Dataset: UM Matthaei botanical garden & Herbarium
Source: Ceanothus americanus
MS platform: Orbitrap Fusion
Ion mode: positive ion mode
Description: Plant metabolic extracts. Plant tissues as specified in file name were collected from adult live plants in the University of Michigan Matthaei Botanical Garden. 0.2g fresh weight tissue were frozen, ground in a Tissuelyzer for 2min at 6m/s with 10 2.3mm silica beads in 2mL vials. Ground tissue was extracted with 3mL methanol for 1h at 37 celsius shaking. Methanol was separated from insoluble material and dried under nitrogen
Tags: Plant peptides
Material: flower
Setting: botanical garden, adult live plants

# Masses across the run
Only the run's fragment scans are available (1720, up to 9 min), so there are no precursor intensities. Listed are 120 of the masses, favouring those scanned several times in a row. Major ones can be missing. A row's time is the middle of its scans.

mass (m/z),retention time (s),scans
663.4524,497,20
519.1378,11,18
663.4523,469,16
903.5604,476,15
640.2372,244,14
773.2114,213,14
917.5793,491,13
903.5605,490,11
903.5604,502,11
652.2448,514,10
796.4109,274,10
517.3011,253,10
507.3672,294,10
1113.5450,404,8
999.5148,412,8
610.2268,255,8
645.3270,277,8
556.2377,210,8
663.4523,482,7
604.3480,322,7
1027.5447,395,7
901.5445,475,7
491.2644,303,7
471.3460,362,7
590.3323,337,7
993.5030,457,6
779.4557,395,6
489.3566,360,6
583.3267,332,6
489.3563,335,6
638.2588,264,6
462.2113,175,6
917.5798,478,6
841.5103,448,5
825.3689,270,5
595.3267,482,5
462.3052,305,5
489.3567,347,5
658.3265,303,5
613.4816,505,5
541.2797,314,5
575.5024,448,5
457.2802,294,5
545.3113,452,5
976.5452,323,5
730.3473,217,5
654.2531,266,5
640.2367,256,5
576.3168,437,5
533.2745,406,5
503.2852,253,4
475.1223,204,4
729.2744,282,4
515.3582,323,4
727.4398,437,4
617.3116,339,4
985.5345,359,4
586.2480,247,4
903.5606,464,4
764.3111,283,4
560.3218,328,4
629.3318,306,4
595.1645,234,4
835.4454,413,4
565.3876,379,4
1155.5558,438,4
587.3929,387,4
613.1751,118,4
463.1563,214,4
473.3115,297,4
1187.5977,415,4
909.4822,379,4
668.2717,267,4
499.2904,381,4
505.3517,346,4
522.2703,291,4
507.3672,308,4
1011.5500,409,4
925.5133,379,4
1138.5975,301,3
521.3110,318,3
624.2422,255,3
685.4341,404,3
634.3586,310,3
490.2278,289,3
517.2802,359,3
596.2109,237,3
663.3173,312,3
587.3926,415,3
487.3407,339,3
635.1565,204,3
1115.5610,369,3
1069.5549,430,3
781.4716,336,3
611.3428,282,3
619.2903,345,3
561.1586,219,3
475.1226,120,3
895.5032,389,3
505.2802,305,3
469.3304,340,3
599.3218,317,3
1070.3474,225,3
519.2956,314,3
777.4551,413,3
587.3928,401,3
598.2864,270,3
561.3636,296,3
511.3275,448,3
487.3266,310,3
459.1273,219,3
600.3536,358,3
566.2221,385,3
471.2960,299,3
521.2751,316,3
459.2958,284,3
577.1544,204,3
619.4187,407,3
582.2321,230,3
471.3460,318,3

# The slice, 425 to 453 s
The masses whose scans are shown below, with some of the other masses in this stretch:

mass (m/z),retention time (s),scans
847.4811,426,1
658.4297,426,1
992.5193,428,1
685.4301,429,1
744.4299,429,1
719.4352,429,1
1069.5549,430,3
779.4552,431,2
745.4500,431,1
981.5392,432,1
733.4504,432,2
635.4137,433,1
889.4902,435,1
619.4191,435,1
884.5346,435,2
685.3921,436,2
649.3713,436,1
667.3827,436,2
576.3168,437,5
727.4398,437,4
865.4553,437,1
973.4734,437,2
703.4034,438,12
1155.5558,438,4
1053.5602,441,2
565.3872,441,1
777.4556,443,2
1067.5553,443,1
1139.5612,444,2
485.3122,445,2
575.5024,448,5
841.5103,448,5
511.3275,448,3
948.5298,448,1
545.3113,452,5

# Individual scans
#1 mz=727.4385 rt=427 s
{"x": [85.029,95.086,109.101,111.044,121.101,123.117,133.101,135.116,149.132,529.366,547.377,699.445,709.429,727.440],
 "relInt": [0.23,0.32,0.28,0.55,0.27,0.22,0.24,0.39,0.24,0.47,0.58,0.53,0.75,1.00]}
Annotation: Neutral losses: H2O to 709.429, CO to 699.445, C6H12O6 to 547.377. Low-mass fragments fit 149.132 C11H17+, 135.116 C10H15+, 133.101 C10H13+, 123.117 C9H15+, 121.101 C9H13+, 111.044 C6H7O2+, 109.101 C8H13+, 95.086 C7H11+, 85.029 C4H5O2+. Tentative formulas, best first: C37H63N2O12+ 0.44; C42H63O10+ 0.39; C40H64NaO10+ 0.09. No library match.

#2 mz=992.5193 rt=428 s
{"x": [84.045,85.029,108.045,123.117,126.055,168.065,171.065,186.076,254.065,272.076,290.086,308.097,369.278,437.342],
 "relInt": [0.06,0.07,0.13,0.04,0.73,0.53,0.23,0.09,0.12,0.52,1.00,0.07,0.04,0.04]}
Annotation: Low-mass fragments fit 126.055 C6H8NO2+, 108.045 C6H6NO+, 85.029 C4H5O2+, 84.045 C4H6NO+. Formula: undetermined. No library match.

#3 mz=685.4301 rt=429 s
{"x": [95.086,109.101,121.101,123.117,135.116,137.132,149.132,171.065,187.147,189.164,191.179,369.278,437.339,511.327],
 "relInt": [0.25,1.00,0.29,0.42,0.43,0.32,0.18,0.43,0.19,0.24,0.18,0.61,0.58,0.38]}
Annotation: Tentative composition C40H61O9+. (p = 0.78).
Peaks: 95.086 C7H11+; 109.101 C8H13+; 121.101 C9H13+; 123.117 C9H15+; 135.116 C10H15+; 137.132 C10H17+; 149.132 C11H17+; 171.065 C8H11O4+; 187.147 C14H19+; 189.164 C14H21+; 191.179 C14H23+; 369.278 C25H37O2+; 437.339 C30H45O2+; 511.327 C28H47O8+

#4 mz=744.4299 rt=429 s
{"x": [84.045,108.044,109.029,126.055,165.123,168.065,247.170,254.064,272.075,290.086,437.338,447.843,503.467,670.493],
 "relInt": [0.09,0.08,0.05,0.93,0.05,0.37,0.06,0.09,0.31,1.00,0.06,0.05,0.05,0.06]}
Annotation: Low-mass fragments fit 109.029 C6H5O2+, 108.044 C6H6NO+, 84.045 C4H6NO+. Formula: undetermined. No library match.

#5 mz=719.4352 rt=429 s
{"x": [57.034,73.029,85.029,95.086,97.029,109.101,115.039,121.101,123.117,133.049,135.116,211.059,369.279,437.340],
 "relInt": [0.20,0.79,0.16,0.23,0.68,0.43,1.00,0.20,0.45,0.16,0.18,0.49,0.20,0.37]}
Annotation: Likely formula C40H62O11 ([M+H]+, ion C40H63O11+). (p = 0.85).
Peaks: 57.034 C3H5O+; 73.029 C3H5O2+; 85.029 C4H5O2+; 95.086 C7H11+; 97.029 C5H5O2+; 109.101 C8H13+; 115.039 C5H7O3+; 121.101 C9H13+; 123.117 C9H15+; 133.049 C5H9O4+; 135.116 C10H15+; 211.059 C10H11O5+; 369.279 C25H37O2+; 437.340 C30H45O2+

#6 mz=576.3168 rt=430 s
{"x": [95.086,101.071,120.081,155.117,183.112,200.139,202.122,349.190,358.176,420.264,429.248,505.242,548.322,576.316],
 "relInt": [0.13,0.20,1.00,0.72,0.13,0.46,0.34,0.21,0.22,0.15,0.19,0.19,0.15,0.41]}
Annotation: Neutral losses: CO to 548.322. Low-mass fragments fit 120.081 C8H10N+, 101.071 C4H9N2O+, 95.086 C7H11+. Commonly read as 120.081 (phenylalanine immonium), though other structures fit. Formula: undetermined. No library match.

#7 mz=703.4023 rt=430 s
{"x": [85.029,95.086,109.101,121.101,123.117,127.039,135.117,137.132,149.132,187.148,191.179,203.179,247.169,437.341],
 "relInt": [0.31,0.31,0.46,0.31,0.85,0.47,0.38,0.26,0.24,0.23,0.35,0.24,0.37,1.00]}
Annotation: Tentative composition C37H60NaO11+. This ion alone may not settle the call. (p = 0.88).
Peaks: 85.029 C4H5O2+; 95.086 C7H11+; 109.101 C8H13+; 121.101 C9H13+; 123.117 C9H15+; 127.039 C6H7O3+; 135.117 C10H15+; 137.132 C10H17+; 149.132 C11H17+; 187.148 C14H19+; 191.179 C14H23+; 203.179 C15H23+; 247.169 C16H23O2+

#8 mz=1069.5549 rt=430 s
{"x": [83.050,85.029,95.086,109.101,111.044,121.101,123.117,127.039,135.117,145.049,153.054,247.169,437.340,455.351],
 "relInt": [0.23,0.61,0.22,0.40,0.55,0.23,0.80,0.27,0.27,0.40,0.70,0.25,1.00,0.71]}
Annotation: Tentative composition C54H85O21+. This ion alone may not settle the call. (p = 0.89).
Peaks: 83.050 C5H7O+; 85.029 C4H5O2+; 95.086 C7H11+; 109.101 C8H13+; 111.044 C6H7O2+; 121.101 C9H13+; 123.117 C9H15+; 127.039 C6H7O3+; 135.117 C10H15+; 145.049 C6H9O4+; 153.054 C8H9O3+; 247.169 C16H23O2+; 437.340 C30H45O2+; 455.351 C30H47O3+

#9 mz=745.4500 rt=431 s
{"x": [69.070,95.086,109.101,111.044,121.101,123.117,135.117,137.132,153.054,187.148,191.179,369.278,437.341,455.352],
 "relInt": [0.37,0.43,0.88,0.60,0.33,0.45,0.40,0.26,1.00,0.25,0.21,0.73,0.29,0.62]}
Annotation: Low-mass fragments fit 137.132 C10H17+, 135.117 C10H15+, 123.117 C9H15+, 121.101 C9H13+, 111.044 C6H7O2+, 109.101 C8H13+, 95.086 C7H11+, 69.070 C5H9+. Tentative formulas, best first: C42H65O11+ 0.19. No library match.

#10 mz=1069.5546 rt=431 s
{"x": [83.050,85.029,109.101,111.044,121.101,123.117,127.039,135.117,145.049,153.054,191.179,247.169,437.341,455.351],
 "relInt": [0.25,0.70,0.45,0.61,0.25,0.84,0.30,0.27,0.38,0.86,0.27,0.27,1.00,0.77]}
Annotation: The ion is C54H85O21+. This ion alone may not settle the call. (p = 0.92).
Peaks: 83.050 C5H7O+; 85.029 C4H5O2+; 109.101 C8H13+; 111.044 C6H7O2+; 121.101 C9H13+; 123.117 C9H15+; 127.039 C6H7O3+; 135.117 C10H15+; 145.049 C6H9O4+; 153.054 C8H9O3+; 191.179 C14H23+; 247.169 C16H23O2+; 437.341 C30H45O2+; 455.351 C30H47O3+

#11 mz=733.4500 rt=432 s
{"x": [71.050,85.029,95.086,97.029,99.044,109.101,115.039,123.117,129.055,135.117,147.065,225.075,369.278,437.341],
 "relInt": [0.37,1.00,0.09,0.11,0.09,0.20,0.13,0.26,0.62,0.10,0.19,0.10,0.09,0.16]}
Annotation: The ion is C41H65O11+. (p = 0.99).
Peaks: 71.050 C4H7O+; 85.029 C4H5O2+; 95.086 C7H11+; 97.029 C5H5O2+; 99.044 C5H7O2+; 109.101 C8H13+; 115.039 C5H7O3+; 123.117 C9H15+; 129.055 C6H9O3+; 135.117 C10H15+; 147.065 C6H11O4+; 225.075 C11H13O5+; 369.278 C25H37O2+; 437.341 C30H45O2+

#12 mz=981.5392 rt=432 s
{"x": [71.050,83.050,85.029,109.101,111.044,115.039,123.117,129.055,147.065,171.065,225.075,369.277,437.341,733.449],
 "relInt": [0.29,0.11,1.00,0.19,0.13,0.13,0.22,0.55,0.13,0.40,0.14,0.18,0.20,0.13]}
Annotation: Likely formula C51H80O18 ([M+H]+, ion C51H81O18+). (p = 0.77). Class: Prenol lipids.
Peaks: 71.050 C4H7O+; 83.050 C5H7O+; 85.029 C4H5O2+; 109.101 C8H13+; 111.044 C6H7O2+; 115.039 C5H7O3+; 123.117 C9H15+; 129.055 C6H9O3+; 147.065 C6H11O4+; 171.065 C8H11O4+; 225.075 C11H13O5+; 369.277 C25H37O2+; 437.341 C30H45O2+; 733.449 C41H65O11+

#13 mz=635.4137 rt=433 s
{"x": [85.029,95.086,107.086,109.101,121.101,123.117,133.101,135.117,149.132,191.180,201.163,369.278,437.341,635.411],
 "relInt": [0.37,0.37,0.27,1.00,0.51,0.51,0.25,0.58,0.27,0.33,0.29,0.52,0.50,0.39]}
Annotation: Likely formula C36H58O9 ([M+H]+, ion C36H59O9+). (p = 0.83).
Peaks: 85.029 C4H5O2+; 95.086 C7H11+; 107.086 C8H11+; 109.101 C8H13+; 121.101 C9H13+; 123.117 C9H15+; 133.101 C10H13+; 135.117 C10H15+; 149.132 C11H17+; 191.180 C14H23+; 369.278 C25H37O2+; 437.341 C30H45O2+; 635.411 C36H59O9+ (precursor)

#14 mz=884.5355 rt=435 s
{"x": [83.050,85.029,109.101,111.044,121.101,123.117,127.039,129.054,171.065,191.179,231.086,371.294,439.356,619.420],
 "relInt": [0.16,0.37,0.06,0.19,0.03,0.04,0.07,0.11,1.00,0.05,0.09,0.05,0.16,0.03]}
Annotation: Likely formula C46H74O15 ([M+NH4]+, ion C46H78NO15+). (p = 0.91).
Peaks: 83.050 C5H7O+; 85.029 C4H5O2+; 109.101 C8H13+; 111.044 C6H7O2+; 127.039 C6H7O3+; 129.054 C6H9O3+; 171.065 C8H11O4+; 191.179 C14H23+; 231.086 C10H15O6+; 371.294 C25H39O2+; 439.356 C30H47O2+

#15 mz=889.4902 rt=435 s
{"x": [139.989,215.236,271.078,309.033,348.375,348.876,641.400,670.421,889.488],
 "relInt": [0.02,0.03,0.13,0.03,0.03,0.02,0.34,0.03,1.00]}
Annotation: Elutes with scan 14, and together they fit one molecule, C46H74O15, as [M+NH4]+ there and [M+Na]+ here. That would make the ion C46H74NaO15+.
Peaks: 215.236 C14H31O+; 271.078 C10H16NaO7+; 641.400 C36H58NaO8+; 889.488 C46H74NaO15+ (precursor)

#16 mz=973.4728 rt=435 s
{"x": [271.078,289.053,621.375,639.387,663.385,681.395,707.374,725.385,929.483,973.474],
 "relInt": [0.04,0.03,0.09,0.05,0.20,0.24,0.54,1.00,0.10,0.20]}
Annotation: Tentative composition C49H74NaO18+. This ion alone may not settle the call. (p = 0.60).
Peaks: 271.078 C10H16NaO7+; 663.385 C38H56NaO8+; 681.395 C38H58NaO9+; 707.374 C39H56NaO10+; 725.385 C39H58NaO11+; 929.483 C48H74NaO16+ loss of CO2; 973.474 C49H74NaO18+ (precursor)

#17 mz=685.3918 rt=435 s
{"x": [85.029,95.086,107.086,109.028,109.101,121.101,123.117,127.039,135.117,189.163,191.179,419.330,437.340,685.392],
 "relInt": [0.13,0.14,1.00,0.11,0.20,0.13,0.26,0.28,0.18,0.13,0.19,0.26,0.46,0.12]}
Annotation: Tentative composition C37H58NaO10+. This ion alone may not settle the call. (p = 0.87).
Peaks: 85.029 C4H5O2+; 95.086 C7H11+; 107.086 C8H11+; 109.028 C6H5O2+; 109.101 C8H13+; 121.101 C9H13+; 123.117 C9H15+; 127.039 C6H7O3+; 135.117 C10H15+; 189.163 C14H21+; 191.179 C14H23+; 685.392 C37H58NaO10+ (precursor)

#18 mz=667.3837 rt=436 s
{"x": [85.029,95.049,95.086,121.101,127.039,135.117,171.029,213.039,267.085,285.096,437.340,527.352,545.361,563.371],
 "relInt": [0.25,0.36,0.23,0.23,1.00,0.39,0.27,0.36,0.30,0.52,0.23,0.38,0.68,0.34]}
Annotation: Tentative formulas, best first: C39H55O9+ 0.90. If right, neutral C39H54O9, [M+H]+. If C39H55O9+: assigned product ions: 563.371 C36H51O5+, 545.361 C36H49O4+, 527.352 C36H47O3+, 437.340 C30H45O2+, 285.096 C13H17O7+, 267.085 C13H15O6+, 213.039 C9H9O6+, 171.029 C7H7O5+, 135.117 C10H15+, 127.039 C6H7O3+, 121.101 C9H13+, 95.086 C7H11+, 95.049 C6H7O+, 85.029 C4H5O2+. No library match.

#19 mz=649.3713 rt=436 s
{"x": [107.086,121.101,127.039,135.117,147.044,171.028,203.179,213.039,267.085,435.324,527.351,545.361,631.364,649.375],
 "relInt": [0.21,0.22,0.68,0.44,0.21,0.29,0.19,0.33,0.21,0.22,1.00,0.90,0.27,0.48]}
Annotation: Tentative formulas, best first: C39H53O8+ 0.76; C37H54NaO8+ 0.20. If right, neutral C39H52O8, [M+H]+. If C39H53O8+: assigned product ions: 631.364 C39H51O7+, 545.361 C36H49O4+, 527.351 C36H47O3+, 435.324 C30H43O2+, 267.085 C13H15O6+, 213.039 C9H9O6+, 203.179 C15H23+, 171.028 C7H7O5+, 147.044 C9H7O2+, 135.117 C10H15+, 127.039 C6H7O3+, 121.101 C9H13+, 107.086 C8H11+. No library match.

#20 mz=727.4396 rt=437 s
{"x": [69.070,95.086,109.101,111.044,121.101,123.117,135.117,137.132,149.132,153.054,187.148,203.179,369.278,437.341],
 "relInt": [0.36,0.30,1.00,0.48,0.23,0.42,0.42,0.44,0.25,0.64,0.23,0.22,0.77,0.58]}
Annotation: Low-mass fragments fit 149.132 C11H17+, 137.132 C10H17+, 135.117 C10H15+, 123.117 C9H15+, 121.101 C9H13+, 111.044 C6H7O2+, 109.101 C8H13+, 95.086 C7H11+, 69.070 C5H9+. Tentative formulas, best first: C42H63O10+ 0.27. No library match.

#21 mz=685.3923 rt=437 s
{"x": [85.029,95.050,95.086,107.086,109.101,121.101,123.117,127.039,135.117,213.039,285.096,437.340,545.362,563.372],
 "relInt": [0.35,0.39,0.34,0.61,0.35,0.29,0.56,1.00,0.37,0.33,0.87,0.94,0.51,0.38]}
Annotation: Tentative composition C37H58NaO10+. This ion alone may not settle the call. (p = 0.85).
Peaks: 85.029 C4H5O2+; 95.050 C6H7O+; 95.086 C7H11+; 107.086 C8H11+; 109.101 C8H13+; 121.101 C9H13+; 123.117 C9H15+; 127.039 C6H7O3+; 135.117 C10H15+; 213.039 C9H9O6+; 285.096 C13H17O7+

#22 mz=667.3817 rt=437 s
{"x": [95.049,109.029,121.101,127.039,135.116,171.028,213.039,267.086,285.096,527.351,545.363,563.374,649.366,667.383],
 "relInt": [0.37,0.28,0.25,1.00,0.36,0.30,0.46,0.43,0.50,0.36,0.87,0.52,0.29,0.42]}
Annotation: Low-mass fragments fit 135.116 C10H15+, 127.039 C6H7O3+, 121.101 C9H13+, 109.029 C6H5O2+, 95.049 C6H7O+. Tentative formulas, best first: C37H56NaO9+ 0.23. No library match.

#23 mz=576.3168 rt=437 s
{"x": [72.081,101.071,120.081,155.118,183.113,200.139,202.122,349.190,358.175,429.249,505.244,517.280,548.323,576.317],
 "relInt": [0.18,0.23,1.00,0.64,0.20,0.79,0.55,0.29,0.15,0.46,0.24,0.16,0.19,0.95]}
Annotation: Neutral losses: CO to 548.323. Low-mass fragments fit 120.081 C8H10N+, 101.071 C4H9N2O+, 72.081 C4H10N+. Commonly read as 120.081 (phenylalanine immonium), though other structures fit. Formula: undetermined. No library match.

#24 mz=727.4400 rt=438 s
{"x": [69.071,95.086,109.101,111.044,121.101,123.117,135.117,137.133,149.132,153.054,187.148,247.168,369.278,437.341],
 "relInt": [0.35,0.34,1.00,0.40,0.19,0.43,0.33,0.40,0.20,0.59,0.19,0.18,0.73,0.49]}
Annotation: Tentative formulas, best first: C42H63O10+ 0.50. If right, neutral C42H62O10, [M+H]+. If C42H63O10+: assigned product ions: 437.341 C30H45O2+, 369.278 C25H37O2+, 247.168 C16H23O2+, 187.148 C14H19+, 153.054 C8H9O3+, 149.132 C11H17+, 137.133 C10H17+, 135.117 C10H15+, 123.117 C9H15+, 121.101 C9H13+, 111.044 C6H7O2+, 109.101 C8H13+, 95.086 C7H11+, 69.071 C5H9+. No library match.

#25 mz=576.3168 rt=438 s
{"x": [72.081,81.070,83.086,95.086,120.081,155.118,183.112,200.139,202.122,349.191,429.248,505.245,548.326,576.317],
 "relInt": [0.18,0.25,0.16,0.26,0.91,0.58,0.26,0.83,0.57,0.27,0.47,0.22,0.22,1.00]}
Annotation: Low-mass fragments fit 120.081 C8H10N+, 95.086 C7H11+, 83.086 C6H11+, 81.070 C6H9+, 72.081 C4H10N+. Commonly read as 120.081 (phenylalanine immonium), though other structures fit. Formula: undetermined. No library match.

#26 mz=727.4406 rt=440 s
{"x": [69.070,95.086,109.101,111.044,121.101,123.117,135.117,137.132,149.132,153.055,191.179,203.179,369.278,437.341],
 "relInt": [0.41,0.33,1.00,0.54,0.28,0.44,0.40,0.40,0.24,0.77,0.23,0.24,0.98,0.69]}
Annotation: Tentative formulas, best first: C42H63O10+ 0.57. If right, neutral C42H62O10, [M+H]+. If C42H63O10+: assigned product ions: 437.341 C30H45O2+, 369.278 C25H37O2+, 203.179 C15H23+, 191.179 C14H23+, 153.055 C8H9O3+, 149.132 C11H17+, 137.132 C10H17+, 135.117 C10H15+, 123.117 C9H15+, 121.101 C9H13+, 111.044 C6H7O2+, 109.101 C8H13+, 95.086 C7H11+, 69.070 C5H9+. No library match.

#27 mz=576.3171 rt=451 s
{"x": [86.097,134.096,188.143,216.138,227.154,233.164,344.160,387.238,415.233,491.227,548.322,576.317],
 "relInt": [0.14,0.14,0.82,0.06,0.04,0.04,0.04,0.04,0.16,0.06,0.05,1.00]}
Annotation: Likely formula C32H41N5O5 ([M+H]+, ion C32H42N5O5+). (p = 0.70).
Peaks: 86.097 C5H12N+; 134.096 C9H12N+; 188.143 C13H18N+; 216.138 C14H18NO+; 227.154 C15H19N2+; 233.164 C14H21N2O+; 344.160 C18H22N3O4+; 387.238 C21H31N4O3+; 415.233 C22H31N4O4+; 491.227 C27H31N4O5+ loss of C5H11N; 548.322 C31H42N5O4+ loss of CO; 576.317 C32H42N5O5+ (precursor)

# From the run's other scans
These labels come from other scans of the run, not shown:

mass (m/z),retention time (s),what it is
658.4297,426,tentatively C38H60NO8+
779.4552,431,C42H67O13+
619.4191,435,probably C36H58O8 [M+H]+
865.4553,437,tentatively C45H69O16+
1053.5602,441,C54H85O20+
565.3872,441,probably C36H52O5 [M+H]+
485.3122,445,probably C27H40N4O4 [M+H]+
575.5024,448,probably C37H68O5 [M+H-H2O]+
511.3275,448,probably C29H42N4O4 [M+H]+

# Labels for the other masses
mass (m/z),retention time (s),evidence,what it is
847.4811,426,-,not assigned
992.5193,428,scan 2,not assigned
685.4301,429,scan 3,tentatively C40H61O9+
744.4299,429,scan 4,not assigned
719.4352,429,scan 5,probably C40H62O11 [M+H]+
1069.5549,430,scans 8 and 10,tentatively C54H85O21+
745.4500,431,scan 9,not assigned
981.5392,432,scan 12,probably C51H80O18 [M+H]+
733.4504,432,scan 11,C41H65O11+
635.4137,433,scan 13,probably C36H58O9 [M+H]+
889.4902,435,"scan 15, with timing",probably [M+Na]+ of the molecule that gives 884.5346 (C46H74O15)
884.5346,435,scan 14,probably C46H74O15 [M+NH4]+
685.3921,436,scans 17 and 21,tentatively C37H58NaO10+
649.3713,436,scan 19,not assigned
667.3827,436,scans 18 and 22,not assigned
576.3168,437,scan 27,probably C32H41N5O5 [M+H]+
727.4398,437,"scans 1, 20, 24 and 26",not assigned
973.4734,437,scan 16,tentatively C49H74NaO18+
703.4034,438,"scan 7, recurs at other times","tentatively C37H60NaO11+ (perhaps background, or a peak's tail)"
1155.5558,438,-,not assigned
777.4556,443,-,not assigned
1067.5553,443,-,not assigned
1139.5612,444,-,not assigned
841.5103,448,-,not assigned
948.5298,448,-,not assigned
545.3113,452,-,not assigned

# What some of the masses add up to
- At 435 s, 2 masses probably come from one molecule, C46H74O15: 884.5346 [M+NH4]+ and 889.4902 [M+Na]+.